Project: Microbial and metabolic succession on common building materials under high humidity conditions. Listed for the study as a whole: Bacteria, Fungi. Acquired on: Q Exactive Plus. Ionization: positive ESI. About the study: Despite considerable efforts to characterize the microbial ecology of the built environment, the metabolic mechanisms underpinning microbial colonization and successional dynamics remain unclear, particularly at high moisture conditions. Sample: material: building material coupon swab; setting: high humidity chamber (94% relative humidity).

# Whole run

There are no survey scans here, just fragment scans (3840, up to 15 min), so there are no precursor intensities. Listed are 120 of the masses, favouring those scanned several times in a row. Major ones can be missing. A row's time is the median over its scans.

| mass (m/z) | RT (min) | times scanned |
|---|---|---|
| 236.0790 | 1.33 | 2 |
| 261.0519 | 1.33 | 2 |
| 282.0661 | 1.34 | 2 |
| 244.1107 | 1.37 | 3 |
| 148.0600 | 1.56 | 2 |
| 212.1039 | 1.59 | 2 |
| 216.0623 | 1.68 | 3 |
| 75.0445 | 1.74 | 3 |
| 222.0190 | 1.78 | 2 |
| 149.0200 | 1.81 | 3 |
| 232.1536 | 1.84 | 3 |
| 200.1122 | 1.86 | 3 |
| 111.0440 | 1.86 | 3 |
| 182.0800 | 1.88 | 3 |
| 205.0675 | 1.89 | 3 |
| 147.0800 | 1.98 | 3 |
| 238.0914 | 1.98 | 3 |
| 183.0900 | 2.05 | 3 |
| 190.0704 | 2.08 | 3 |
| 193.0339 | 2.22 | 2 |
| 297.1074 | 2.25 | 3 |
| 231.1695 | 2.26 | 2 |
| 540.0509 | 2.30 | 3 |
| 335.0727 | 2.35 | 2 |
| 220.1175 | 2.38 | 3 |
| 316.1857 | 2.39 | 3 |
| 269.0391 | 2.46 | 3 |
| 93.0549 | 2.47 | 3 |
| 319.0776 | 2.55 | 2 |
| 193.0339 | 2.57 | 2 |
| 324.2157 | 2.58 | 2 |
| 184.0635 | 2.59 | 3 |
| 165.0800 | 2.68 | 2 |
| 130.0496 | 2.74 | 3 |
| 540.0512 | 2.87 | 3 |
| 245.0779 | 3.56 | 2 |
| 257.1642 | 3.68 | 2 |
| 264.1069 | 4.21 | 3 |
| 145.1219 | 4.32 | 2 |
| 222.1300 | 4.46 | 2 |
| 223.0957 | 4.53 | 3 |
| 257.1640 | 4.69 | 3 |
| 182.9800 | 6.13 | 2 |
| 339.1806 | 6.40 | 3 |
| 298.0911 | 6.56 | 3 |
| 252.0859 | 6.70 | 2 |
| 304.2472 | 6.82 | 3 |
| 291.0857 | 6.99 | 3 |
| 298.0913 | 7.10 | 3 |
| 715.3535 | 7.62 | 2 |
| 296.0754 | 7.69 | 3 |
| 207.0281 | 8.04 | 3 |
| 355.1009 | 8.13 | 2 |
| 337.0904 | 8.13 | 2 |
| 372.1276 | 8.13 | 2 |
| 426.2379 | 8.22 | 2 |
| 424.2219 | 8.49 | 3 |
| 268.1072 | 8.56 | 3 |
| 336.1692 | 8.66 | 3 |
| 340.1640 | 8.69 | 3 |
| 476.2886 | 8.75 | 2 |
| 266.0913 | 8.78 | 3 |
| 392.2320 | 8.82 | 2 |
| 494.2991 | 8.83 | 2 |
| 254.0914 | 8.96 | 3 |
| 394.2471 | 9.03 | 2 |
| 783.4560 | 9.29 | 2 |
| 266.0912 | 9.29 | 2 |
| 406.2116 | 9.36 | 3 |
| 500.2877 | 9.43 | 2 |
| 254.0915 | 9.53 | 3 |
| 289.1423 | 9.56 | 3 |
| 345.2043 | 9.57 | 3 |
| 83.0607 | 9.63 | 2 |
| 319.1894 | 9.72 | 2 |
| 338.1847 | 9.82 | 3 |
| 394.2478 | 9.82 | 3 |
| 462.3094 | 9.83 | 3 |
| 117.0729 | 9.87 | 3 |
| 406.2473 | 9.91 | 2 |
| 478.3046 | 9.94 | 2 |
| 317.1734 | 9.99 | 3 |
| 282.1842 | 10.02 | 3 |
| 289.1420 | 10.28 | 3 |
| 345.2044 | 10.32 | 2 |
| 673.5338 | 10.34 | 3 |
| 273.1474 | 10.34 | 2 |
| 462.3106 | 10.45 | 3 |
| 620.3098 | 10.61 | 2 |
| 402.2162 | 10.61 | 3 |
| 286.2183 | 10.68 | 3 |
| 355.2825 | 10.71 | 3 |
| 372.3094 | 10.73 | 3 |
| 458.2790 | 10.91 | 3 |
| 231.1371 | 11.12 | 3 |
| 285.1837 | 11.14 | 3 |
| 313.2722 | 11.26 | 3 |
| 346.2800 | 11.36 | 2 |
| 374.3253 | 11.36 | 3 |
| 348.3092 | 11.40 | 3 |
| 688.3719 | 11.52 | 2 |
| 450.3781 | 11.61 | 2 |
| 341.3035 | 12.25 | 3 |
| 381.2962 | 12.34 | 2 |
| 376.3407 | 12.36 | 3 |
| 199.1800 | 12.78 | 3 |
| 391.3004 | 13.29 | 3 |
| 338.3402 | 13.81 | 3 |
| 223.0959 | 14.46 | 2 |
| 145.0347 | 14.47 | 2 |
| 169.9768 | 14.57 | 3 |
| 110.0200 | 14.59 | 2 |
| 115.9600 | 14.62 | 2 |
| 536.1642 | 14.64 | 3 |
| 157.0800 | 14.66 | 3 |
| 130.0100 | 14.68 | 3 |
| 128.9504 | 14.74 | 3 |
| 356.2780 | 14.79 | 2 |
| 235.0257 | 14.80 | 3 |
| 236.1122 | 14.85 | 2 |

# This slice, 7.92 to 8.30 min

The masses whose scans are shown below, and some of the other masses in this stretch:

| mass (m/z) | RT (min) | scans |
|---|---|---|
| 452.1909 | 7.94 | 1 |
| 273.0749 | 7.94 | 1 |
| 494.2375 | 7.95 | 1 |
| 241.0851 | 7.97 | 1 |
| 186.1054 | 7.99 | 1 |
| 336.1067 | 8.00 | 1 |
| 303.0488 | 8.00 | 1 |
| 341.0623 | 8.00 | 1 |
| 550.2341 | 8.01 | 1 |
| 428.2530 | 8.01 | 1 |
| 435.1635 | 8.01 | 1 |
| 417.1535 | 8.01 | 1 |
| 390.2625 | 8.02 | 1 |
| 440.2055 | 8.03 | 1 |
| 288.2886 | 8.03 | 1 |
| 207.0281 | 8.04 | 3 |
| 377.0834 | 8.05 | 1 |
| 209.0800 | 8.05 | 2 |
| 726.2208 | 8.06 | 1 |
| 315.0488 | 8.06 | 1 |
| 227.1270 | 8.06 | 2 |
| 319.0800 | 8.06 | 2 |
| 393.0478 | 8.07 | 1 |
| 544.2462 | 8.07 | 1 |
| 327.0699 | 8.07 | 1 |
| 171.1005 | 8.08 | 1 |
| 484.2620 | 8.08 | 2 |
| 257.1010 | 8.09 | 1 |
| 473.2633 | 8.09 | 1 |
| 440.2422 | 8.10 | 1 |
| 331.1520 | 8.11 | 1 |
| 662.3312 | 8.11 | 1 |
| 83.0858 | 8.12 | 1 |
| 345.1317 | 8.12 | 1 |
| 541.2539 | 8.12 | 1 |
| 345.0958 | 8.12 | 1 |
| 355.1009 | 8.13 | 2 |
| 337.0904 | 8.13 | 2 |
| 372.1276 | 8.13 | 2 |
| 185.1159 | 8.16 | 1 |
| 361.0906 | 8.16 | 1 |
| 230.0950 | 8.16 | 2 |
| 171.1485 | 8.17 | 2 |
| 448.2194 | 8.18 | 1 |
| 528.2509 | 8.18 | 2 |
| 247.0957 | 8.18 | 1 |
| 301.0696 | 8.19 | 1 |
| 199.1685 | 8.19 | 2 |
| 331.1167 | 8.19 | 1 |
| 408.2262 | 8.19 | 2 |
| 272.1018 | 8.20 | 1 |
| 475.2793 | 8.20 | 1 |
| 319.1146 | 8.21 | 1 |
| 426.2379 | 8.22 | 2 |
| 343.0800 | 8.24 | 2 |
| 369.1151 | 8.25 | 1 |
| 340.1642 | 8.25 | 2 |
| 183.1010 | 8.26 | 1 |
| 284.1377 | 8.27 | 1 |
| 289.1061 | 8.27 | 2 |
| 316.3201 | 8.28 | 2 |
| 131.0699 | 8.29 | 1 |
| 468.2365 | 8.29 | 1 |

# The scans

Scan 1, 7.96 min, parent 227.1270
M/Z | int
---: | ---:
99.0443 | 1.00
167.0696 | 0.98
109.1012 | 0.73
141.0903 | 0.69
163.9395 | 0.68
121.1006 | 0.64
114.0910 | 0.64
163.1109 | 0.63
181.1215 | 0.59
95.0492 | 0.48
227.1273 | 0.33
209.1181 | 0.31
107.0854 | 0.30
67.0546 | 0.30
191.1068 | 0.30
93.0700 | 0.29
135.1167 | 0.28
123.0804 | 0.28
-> Likely formula C12H18O4 ([M+H]+, ion C12H19O4+). Confidence 0.91.
Assigned peaks:
- 67.0546: C5H7+
- 93.0700: C7H9+
- 95.0492: C6H7O+
- 99.0443: C5H7O2+
- 107.0854: C8H11+
- 109.1012: C8H13+
- 121.1006: C9H13+
- 123.0804: C8H11O+
- 135.1167: C10H15+
- 141.0903: C8H13O2+
- 163.1109: C11H15O+
- 167.0696: C9H11O3+
- 181.1215: C11H17O2+
- 191.1068: C12H15O2+
- 209.1181: C12H17O3+
- 227.1273: C12H19O4+ (precursor)

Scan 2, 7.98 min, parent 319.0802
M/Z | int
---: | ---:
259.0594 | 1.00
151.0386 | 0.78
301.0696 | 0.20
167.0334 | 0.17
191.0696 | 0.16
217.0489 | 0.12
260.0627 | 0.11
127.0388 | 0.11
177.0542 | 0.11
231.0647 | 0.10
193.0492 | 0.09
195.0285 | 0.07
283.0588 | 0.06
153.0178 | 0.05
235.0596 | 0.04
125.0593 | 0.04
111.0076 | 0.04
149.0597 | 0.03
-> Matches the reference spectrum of Octoketide 4b. Formula C16H14O7, ion [M+H]+, structure Cc1cc(O)cc2c1C(=O)CC(O)(Cc1cc(=O)cc(O)o1)O2.
Assigned peaks:
- 111.0076: C5H3O3+
- 125.0593: C7H9O2+
- 127.0388: C6H7O3+
- 151.0386: C8H7O3+
- 153.0178: C7H5O4+
- 191.0696: C11H11O3+
- 193.0492: C10H9O4+
- 195.0285: C9H7O5+
- 217.0489: C12H9O4+
- 259.0594: C14H11O5+
- 301.0696: C16H13O6+

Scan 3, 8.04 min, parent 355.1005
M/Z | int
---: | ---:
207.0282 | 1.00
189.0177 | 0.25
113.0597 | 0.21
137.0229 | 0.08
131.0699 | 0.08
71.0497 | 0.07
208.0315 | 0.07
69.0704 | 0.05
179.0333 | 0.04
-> Likely formula C16H18O9 ([M+H]+, ion C16H19O9+). Confidence 0.96.
Assigned peaks:
- 69.0704: C5H9+
- 71.0497: C4H7O+
- 113.0597: C6H9O2+
- 131.0699: C6H11O3+
- 137.0229: C7H5O3+
- 179.0333: C9H7O4+
- 207.0282: C10H7O5+

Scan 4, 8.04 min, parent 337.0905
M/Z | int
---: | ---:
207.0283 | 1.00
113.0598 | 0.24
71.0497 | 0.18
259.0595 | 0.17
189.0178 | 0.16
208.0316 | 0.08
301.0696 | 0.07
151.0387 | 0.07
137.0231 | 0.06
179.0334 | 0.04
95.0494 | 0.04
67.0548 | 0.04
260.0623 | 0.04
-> Appears at about the same time as scan 3, and together they fit one molecule, C16H18O9, as [M+H]+ there and [M+H-H2O]+ here. That would make the ion C16H17O8+.
Assigned peaks:
- 71.0497: C4H7O+
- 95.0494: C6H7O+
- 113.0598: C6H9O2+
- 137.0231: C7H5O3+
- 151.0387: C8H7O3+
- 179.0334: C9H7O4+
- 207.0283: C10H7O5+
- 259.0595: C14H11O5+
- 301.0696: C16H13O6+

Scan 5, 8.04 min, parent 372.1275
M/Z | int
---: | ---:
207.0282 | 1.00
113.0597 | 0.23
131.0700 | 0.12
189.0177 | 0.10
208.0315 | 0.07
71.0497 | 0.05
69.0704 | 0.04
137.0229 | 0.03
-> Appears at about the same time as scan 3, and the two masses fit one molecule, C16H18O9, as [M+H]+ there and [M+NH4]+ here. The ion is then C16H22NO9+.
Assigned peaks:
- 71.0497: C4H7O+
- 113.0597: C6H9O2+
- 131.0700: C6H11O3+
- 207.0282: C10H7O5+

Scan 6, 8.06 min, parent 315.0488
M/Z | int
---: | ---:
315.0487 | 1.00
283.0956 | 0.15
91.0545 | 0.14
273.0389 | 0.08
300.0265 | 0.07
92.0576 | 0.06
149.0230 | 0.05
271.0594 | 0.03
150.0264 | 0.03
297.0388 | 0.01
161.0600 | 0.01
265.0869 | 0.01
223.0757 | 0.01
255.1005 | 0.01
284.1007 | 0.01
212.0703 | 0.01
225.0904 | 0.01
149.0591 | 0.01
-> Likely formula C16H10O7 ([M+H]+, ion C16H11O7+).

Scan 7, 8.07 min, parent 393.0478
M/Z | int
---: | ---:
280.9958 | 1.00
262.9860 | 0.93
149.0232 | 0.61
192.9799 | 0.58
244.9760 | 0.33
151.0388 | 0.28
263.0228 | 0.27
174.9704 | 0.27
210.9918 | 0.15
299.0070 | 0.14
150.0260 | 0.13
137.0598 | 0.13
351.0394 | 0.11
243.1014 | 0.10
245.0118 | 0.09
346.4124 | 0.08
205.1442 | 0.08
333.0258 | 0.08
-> Neutral losses: C2H2O to 351.0394. Candidate ion formulas, none certain: C14H17O11S+ 0.35. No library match.

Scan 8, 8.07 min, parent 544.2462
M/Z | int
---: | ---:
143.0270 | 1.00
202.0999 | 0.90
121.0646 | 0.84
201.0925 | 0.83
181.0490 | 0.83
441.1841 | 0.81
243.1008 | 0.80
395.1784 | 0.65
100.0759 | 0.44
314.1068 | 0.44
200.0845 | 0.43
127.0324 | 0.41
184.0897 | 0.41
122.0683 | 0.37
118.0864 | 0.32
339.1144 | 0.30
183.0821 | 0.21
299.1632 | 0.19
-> Fragments with one fitting formula: 121.0646 C8H9O+, 118.0864 C5H12NO2+, 100.0759 C5H10NO+. Candidate ion formulas, none certain: C28H38N3O6S+ 0.19. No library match.

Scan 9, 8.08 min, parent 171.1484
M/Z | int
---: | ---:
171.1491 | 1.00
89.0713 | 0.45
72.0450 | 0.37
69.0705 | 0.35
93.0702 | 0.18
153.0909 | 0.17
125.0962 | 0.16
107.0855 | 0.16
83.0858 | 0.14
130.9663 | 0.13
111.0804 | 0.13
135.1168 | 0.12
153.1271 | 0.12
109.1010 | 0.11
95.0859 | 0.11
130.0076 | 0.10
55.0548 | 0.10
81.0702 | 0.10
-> Likely formula C9H18N2O ([M+H]+, ion C9H19N2O+). A better scan would help confirm this. Confidence 0.91.
Assigned peaks:
- 55.0548: C4H7+
- 69.0705: C5H9+
- 72.0450: C3H6NO+
- 81.0702: C6H9+
- 83.0858: C6H11+
- 89.0713: C3H9N2O+
- 93.0702: C7H9+
- 95.0859: C7H11+
- 107.0855: C8H11+
- 109.1010: C8H13+
- 111.0804: C7H11O+
- 125.0962: C8H13O+
- 171.1491: C9H19N2O+ (precursor)

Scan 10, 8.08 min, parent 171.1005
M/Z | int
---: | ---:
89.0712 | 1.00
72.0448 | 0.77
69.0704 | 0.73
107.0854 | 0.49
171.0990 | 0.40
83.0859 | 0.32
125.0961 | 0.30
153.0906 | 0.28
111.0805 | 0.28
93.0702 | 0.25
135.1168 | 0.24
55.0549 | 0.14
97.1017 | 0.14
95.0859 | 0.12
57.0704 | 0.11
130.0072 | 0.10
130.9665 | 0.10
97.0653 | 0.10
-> The ion is C9H15O3+. A better scan would help confirm this. Confidence 0.97.
Assigned peaks:
- 55.0549: C4H7+
- 57.0704: C4H9+
- 69.0704: C5H9+
- 83.0859: C6H11+
- 93.0702: C7H9+
- 95.0859: C7H11+
- 97.0653: C6H9O+
- 97.1017: C7H13+
- 107.0854: C8H11+
- 111.0805: C7H11O+
- 125.0961: C8H13O+
- 153.0906: C9H13O2+

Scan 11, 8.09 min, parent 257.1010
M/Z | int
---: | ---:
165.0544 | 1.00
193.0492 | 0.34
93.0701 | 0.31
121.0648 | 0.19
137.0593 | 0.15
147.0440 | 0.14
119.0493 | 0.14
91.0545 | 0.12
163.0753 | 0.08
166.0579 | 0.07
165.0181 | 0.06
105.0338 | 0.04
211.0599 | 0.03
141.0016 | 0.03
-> Likely formula C12H16O6 ([M+H]+, ion C12H17O6+). Confidence 0.96.
Assigned peaks:
- 91.0545: C7H7+
- 93.0701: C7H9+
- 119.0493: C8H7O+
- 121.0648: C8H9O+
- 137.0593: C8H9O2+
- 147.0440: C9H7O2+
- 163.0753: C10H11O2+
- 165.0544: C9H9O3+
- 193.0492: C10H9O4+

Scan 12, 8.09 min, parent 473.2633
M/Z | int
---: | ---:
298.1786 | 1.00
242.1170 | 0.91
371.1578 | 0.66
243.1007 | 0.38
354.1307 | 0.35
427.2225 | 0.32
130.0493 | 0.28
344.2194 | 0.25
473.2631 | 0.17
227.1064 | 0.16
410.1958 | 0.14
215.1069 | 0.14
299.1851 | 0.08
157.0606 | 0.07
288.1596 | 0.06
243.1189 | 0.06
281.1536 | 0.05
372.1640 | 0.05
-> Neutral losses: C2H6O to 427.2225. Fragments with one fitting formula: 157.0606 C6H9N2O3+, 130.0493 C5H8NO3+. Formula: undetermined. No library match.

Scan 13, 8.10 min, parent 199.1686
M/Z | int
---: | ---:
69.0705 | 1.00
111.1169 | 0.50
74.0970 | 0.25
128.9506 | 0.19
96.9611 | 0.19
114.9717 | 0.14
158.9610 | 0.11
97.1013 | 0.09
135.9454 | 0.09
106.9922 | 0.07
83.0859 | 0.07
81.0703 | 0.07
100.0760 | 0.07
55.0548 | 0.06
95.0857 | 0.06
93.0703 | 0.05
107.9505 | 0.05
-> Likely formula C12H22O2 ([M+H]+, ion C12H23O2+). Confidence 0.88.
Assigned peaks:
- 55.0548: C4H7+
- 69.0705: C5H9+
- 81.0703: C6H9+
- 83.0859: C6H11+
- 93.0703: C7H9+
- 95.0857: C7H11+
- 97.1013: C7H13+
- 111.1169: C8H15+

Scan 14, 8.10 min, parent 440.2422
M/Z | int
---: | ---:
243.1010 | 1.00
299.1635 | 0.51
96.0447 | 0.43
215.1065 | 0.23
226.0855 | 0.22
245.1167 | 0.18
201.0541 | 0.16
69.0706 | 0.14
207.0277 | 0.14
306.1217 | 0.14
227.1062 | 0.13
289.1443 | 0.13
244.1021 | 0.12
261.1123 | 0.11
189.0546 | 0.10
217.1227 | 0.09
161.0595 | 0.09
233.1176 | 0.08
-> Ion formula probably C26H34NO5+. Confidence 0.58.
Assigned peaks:
- 69.0706: C5H9+
- 96.0447: C5H6NO+
- 161.0595: C10H9O2+
- 189.0546: C11H9O3+
- 201.0541: C12H9O3+
- 215.1065: C14H15O2+
- 217.1227: C14H17O2+
- 226.0855: C14H12NO2+
- 227.1062: C15H15O2+
- 233.1176: C14H17O3+
- 243.1010: C15H15O3+
- 245.1167: C15H17O3+
- 261.1123: C15H17O4+
- 289.1443: C17H21O4+
- 299.1635: C19H23O3+

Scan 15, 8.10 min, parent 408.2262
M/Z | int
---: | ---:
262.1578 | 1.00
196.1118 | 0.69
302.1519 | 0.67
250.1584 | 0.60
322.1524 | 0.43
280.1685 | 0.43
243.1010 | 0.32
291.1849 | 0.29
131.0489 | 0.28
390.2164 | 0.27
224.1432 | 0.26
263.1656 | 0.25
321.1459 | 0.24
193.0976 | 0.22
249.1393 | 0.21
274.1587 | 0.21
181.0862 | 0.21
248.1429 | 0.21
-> Likely formula C24H29N3O3 ([M+H]+, ion C24H30N3O3+). Confidence 0.91.
Assigned peaks:
- 131.0489: C9H7O+
- 181.0862: C10H13O3+
- 193.0976: C10H13N2O2+
- 196.1118: C14H14N+
- 224.1432: C16H18N+
- 243.1010: C15H15O3+
- 248.1429: C18H18N+
- 249.1393: C17H17N2+
- 250.1584: C18H20N+
- 262.1578: C19H20N+
- 263.1656: C19H21N+•
- 274.1587: C20H20N+
- 280.1685: C19H22NO+
- 291.1849: C20H23N2+
- 321.1459: C19H19N3O2+•
- 390.2164: C24H28N3O2+

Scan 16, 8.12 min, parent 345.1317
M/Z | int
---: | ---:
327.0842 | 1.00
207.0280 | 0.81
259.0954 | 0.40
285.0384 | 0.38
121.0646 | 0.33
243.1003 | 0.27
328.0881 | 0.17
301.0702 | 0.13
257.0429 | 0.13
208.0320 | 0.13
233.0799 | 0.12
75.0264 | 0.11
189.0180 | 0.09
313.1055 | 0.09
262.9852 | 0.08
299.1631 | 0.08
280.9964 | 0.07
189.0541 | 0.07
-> Ion formula probably C19H21O6+.

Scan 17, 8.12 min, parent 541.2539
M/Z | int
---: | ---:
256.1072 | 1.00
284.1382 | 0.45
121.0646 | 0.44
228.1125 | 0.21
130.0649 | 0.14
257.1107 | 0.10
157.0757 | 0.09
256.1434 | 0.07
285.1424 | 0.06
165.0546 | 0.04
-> [M+H]+ of C30H32N6O4; probably Cristatumin C, CC1NC(=O)C2CC3(C45CC6C(=O)NC(C(C)C)C(=O)N6C4Nc4ccccc45)c4ccccc4NC3N2C1=O or a near isomer. Confidence 0.80. Likely class: Indoles and derivatives.
Assigned peaks:
- 121.0646: C8H9O+
- 130.0649: C9H8N+
- 157.0757: C10H9N2+
- 228.1125: C13H14N3O+
- 256.1072: C14H14N3O2+

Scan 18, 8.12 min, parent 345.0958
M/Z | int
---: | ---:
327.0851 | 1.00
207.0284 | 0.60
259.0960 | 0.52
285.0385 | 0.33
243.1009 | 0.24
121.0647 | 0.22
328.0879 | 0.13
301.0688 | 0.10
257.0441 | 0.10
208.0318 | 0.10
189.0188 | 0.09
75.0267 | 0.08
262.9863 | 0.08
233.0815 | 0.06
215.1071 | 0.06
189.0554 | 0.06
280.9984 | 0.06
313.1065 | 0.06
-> Likely formula C18H16O7 ([M+H]+, ion C18H17O7+). Confidence 0.91.
Assigned peaks:
- 121.0647: C8H9O+
- 189.0554: C11H9O3+
- 207.0284: C10H7O5+
- 215.1071: C14H15O2+
- 233.0815: C13H13O4+
- 243.1009: C15H15O3+
- 257.0441: C14H9O5+
- 259.0960: C15H15O4+
- 285.0385: C15H9O6+
- 327.0851: C18H15O6+

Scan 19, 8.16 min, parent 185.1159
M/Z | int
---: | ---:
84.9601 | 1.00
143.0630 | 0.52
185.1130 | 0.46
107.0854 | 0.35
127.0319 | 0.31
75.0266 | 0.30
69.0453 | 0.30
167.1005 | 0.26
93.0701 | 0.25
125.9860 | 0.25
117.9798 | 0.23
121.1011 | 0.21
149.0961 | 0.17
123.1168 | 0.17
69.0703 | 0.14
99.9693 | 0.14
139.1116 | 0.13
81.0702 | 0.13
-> The ion is C10H17O3+. A better scan would help confirm this. Much of the strong signal is not assigned to this ion.

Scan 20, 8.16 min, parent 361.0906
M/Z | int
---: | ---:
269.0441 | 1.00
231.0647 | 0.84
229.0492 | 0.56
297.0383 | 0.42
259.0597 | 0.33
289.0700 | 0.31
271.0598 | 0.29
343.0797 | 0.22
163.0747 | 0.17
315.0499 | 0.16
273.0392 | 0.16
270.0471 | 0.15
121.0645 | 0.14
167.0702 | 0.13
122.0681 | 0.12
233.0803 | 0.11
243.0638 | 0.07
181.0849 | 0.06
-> The ion is C18H17O8+. Confidence 1.00.
Assigned peaks:
- 121.0645: C8H9O+
- 163.0747: C10H11O2+
- 167.0702: C9H11O3+
- 181.0849: C10H13O3+
- 229.0492: C13H9O4+
- 231.0647: C13H11O4+
- 233.0803: C13H13O4+
- 259.0597: C14H11O5+
- 269.0441: C15H9O5+
- 271.0598: C15H11O5+
- 273.0392: C14H9O6+
- 289.0700: C15H13O6+
- 297.0383: C16H9O6+
- 315.0499: C16H11O7+
- 343.0797: C18H15O7+

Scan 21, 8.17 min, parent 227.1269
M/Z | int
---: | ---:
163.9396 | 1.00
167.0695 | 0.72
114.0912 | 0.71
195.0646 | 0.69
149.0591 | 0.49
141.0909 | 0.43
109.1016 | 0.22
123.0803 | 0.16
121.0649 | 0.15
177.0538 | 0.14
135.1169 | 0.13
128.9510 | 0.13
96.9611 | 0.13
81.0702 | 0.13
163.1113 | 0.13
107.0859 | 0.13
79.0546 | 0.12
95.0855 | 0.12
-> Likely formula C12H18O4 ([M+H]+, ion C12H19O4+). Confidence 0.73.
Assigned peaks:
- 79.0546: C6H7+
- 81.0702: C6H9+
- 95.0855: C7H11+
- 107.0859: C8H11+
- 109.1016: C8H13+
- 121.0649: C8H9O+
- 123.0803: C8H11O+
- 135.1169: C10H15+
- 141.0909: C8H13O2+
- 149.0591: C9H9O2+
- 163.1113: C11H15O+
- 167.0695: C9H11O3+

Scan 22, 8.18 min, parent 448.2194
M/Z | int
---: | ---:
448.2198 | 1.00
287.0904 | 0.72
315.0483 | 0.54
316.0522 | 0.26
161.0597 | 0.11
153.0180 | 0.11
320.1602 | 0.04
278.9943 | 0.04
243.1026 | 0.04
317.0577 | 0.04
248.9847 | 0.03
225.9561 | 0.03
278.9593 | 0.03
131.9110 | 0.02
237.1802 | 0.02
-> Likely formula C24H31N3O4 ([M+Na]+, ion C24H31N3NaO4+). Another ion of the same compound would help confirm this. Confidence 0.89.
Assigned peaks:
- 153.0180: C7H5O4+
- 161.0597: C10H9O2+
- 243.1026: C15H15O3+
- 320.1602: C16H22N3O4+
- 448.2198: C24H31N3NaO4+ (precursor)

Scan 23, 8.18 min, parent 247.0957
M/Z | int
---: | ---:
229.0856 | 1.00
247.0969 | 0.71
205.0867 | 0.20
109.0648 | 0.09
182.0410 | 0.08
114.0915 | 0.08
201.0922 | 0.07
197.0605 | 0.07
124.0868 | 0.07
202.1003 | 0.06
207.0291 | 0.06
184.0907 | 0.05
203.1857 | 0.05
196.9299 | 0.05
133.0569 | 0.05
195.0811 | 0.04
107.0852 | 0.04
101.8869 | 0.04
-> Likely formula C14H14O4 ([M+H]+, ion C14H15O4+). Confidence 0.87.
Possible structures for C14H14O4 [M+H]+ (probability):
- 28% Torachrysone, COc1cc(O)c2c(O)c(C(C)=O)c(C)cc2c1
- 72% something else
Assigned peaks:
- 107.0852: C8H11+
- 109.0648: C7H9O+
- 197.0605: C13H9O2+
- 205.0867: C12H13O3+
- 229.0856: C14H13O3+
- 247.0969: C14H15O4+ (precursor)

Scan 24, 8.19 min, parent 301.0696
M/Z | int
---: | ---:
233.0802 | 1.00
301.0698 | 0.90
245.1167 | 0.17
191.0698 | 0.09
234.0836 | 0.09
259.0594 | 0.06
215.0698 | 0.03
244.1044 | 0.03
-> The ion is C16H13O6+. Confidence 0.99.
Assigned peaks:
- 259.0594: C14H11O5+
- 301.0698: C16H13O6+ (precursor)

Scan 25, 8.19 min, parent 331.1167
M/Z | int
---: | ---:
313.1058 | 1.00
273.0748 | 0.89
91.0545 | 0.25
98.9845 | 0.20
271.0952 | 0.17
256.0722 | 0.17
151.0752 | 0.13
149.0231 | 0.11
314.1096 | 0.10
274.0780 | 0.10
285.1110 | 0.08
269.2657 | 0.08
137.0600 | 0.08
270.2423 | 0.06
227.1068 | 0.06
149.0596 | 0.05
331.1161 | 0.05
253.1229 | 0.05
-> Likely formula C18H18O6 ([M+H]+, ion C18H19O6+). Confidence 0.97.
Assigned peaks:
- 91.0545: C7H7+
- 137.0600: C8H9O2+
- 149.0231: C8H5O3+
- 149.0596: C9H9O2+
- 151.0752: C9H11O2+
- 227.1068: C15H15O2+
- 253.1229: C17H17O2+
- 256.0722: C15H12O4+•
- 271.0952: C16H15O4+
- 273.0748: C15H13O5+
- 285.1110: C17H17O4+
- 313.1058: C18H17O5+
- 331.1161: C18H19O6+ (precursor)

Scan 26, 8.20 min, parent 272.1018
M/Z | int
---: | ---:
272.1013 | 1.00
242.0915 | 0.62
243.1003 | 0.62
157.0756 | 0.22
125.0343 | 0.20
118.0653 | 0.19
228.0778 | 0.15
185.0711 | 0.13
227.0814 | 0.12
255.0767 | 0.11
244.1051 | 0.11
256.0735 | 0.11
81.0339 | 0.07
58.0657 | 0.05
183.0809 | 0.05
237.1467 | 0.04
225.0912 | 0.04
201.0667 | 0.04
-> The ion is C14H14N3O3+. Confidence 0.99.
Assigned peaks:
- 58.0657: C3H8N+
- 81.0339: C5H5O+
- 118.0653: C8H8N+
- 125.0343: C5H5N2O2+
- 157.0756: C10H9N2+
- 183.0809: C13H11O+
- 185.0711: C11H9N2O+
- 201.0667: C11H9N2O2+
- 227.0814: C13H11N2O2+
- 242.0915: C13H12N3O2+
- 243.1003: C13H13N3O2+•
- 255.0767: C14H11N2O3+
- 272.1013: C14H14N3O3+ (precursor)

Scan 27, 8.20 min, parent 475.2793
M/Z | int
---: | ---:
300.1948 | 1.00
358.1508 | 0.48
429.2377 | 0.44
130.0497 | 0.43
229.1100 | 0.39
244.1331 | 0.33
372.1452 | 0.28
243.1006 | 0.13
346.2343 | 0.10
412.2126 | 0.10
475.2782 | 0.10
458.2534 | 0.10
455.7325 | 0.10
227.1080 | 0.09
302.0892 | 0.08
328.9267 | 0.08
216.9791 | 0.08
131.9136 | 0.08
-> Neutral losses: C2H6O to 429.2377. Candidate ion formulas, none certain: C26H39N2O6+ 0.72. Top candidate: [M+NH4]+ of C26H35NO6. If C26H39N2O6+: fragment formulas: 458.2534 C26H36NO6+, 429.2377 C24H33N2O5+, 412.2126 C24H30NO5+, 300.1948 C19H26NO2+, 244.1331 C15H18NO2+, 243.1006 C15H15O3+, 130.0497 C5H8NO3+. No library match.

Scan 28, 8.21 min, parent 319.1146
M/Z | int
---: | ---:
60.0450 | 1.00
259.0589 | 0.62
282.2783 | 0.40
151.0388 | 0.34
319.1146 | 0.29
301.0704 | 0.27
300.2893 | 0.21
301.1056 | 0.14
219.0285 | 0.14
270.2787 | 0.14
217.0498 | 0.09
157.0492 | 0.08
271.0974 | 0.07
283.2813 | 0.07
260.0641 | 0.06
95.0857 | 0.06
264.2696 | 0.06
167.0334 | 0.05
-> Neutral losses: H2O to 301.1056. Fragments with one fitting formula: 95.0857 C7H11+, 60.0450 C2H6NO+. Formula: undetermined. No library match.

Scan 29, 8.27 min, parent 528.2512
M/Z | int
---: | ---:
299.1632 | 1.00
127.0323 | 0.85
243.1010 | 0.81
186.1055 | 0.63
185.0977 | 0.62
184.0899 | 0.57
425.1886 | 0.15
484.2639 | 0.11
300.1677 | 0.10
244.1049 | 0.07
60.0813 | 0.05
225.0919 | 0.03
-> Neutral losses: CO2 to 484.2639. Candidate ion formulas, none certain: C28H38N3O5S+ 0.26. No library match.

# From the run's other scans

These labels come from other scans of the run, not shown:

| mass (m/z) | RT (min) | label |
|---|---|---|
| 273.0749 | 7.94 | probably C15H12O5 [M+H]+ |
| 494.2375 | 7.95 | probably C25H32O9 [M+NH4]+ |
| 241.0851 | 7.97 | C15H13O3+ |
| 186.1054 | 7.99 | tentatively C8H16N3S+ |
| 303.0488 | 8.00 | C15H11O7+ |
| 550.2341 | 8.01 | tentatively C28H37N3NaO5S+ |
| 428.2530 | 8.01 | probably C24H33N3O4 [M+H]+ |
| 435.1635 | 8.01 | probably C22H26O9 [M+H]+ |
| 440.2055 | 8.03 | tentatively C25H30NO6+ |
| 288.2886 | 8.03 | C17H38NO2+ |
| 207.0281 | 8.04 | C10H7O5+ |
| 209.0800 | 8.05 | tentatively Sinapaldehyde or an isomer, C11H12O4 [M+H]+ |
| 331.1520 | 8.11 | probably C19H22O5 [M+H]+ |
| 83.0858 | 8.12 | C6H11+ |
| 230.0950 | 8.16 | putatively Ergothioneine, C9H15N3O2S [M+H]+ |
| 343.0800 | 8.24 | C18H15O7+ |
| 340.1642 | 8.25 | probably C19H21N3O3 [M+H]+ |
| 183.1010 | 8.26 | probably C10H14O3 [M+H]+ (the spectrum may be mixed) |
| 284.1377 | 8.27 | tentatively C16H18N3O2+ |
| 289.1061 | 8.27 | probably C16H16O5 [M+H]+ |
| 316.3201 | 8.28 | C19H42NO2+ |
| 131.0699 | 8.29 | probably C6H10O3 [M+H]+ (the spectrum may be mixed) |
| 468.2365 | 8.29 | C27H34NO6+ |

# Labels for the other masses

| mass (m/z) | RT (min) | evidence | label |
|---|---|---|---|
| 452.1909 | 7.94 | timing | probably [M+NH4]+ of the molecule that gives 435.1635 (C22H26O9) |
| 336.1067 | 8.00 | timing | probably [M+NH4]+ of the molecule that gives 319.0800 (putatively Octoketide 4b) |
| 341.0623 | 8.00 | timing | probably [M+Na]+ of the molecule that gives 319.0800 (putatively Octoketide 4b) |
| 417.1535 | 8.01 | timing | probably [M+H-H2O]+ of the molecule that gives 435.1635 (C22H26O9) |
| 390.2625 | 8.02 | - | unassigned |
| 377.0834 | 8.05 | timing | probably [M+Na]+ of the molecule that gives 355.1009 (C16H18O9) |
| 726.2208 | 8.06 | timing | probably [2M+NH4]+ of the molecule that gives 355.1009 (C16H18O9) |
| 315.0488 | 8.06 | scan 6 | probably C16H10O7 [M+H]+ |
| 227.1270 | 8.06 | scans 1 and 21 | probably C12H18O4 [M+H]+ |
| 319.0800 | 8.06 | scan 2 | putatively Octoketide 4b, C16H14O7 [M+H]+ |
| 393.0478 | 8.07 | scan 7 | unassigned |
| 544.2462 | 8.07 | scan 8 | unassigned |
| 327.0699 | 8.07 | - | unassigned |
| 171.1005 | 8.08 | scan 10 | probably C9H15O3+ |
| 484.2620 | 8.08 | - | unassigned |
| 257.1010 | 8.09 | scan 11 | probably C12H16O6 [M+H]+ |
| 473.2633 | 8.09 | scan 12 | unassigned |
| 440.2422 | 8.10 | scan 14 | tentatively C26H34NO5+ |
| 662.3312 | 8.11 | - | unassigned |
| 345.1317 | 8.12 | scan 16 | tentatively C19H21O6+ |
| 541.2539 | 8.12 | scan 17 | likely Cristatumin C or an isomer, C30H32N6O4 [M+H]+ |
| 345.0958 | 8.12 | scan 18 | probably C18H16O7 [M+H]+ |
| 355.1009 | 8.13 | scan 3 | probably C16H18O9 [M+H]+ |
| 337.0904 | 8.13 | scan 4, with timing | probably [M+H-H2O]+ of the molecule that gives 355.1009 (C16H18O9) |
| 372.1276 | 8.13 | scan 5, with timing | probably [M+NH4]+ of the molecule that gives 355.1009 (C16H18O9) |
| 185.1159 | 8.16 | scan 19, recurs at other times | probably C10H17O3+ (the spectrum may be mixed) (perhaps background, or a peak's tail) |
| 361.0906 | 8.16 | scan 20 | C18H17O8+ |
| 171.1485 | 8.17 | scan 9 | probably C9H18N2O [M+H]+ |
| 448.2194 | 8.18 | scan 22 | probably C24H31N3O4 [M+Na]+ |
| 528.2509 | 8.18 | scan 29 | unassigned |
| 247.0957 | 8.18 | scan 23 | probably C14H14O4 [M+H]+ |
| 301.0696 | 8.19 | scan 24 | C16H13O6+ |
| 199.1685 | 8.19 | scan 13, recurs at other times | probably C12H22O2 [M+H]+ (perhaps background, or a peak's tail) |
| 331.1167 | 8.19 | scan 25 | probably C18H18O6 [M+H]+ |
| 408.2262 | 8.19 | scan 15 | probably C24H29N3O3 [M+H]+ |
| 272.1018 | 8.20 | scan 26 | C14H14N3O3+ |
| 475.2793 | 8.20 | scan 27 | unassigned |
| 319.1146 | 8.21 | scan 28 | unassigned |
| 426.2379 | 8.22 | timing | probably [M+H]+ of the molecule that gives 448.2194 (C24H31N3O4) |
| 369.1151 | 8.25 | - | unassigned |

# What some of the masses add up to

- At 8.01 min, 3 masses probably come from one molecule, C22H26O9: 435.1635 [M+H]+, 452.1909 [M+NH4]+ and 417.1535 [M+H-H2O]+.
- At 8.06 min, 3 masses probably come from one molecule, putatively Octoketide 4b (C16H14O7): 319.0800 [M+H]+, 341.0623 [M+Na]+ and 336.1067 [M+NH4]+.
- At 8.13 min, 5 masses probably come from one molecule, C16H18O9: 355.1009 [M+H]+, 377.0834 [M+Na]+, 372.1276 [M+NH4]+, 337.0904 [M+H-H2O]+ and 726.2208 [2M+NH4]+.
- At 8.18 min, 2 masses probably come from one molecule, C24H31N3O4: 448.2194 [M+Na]+ and 426.2379 [M+H]+.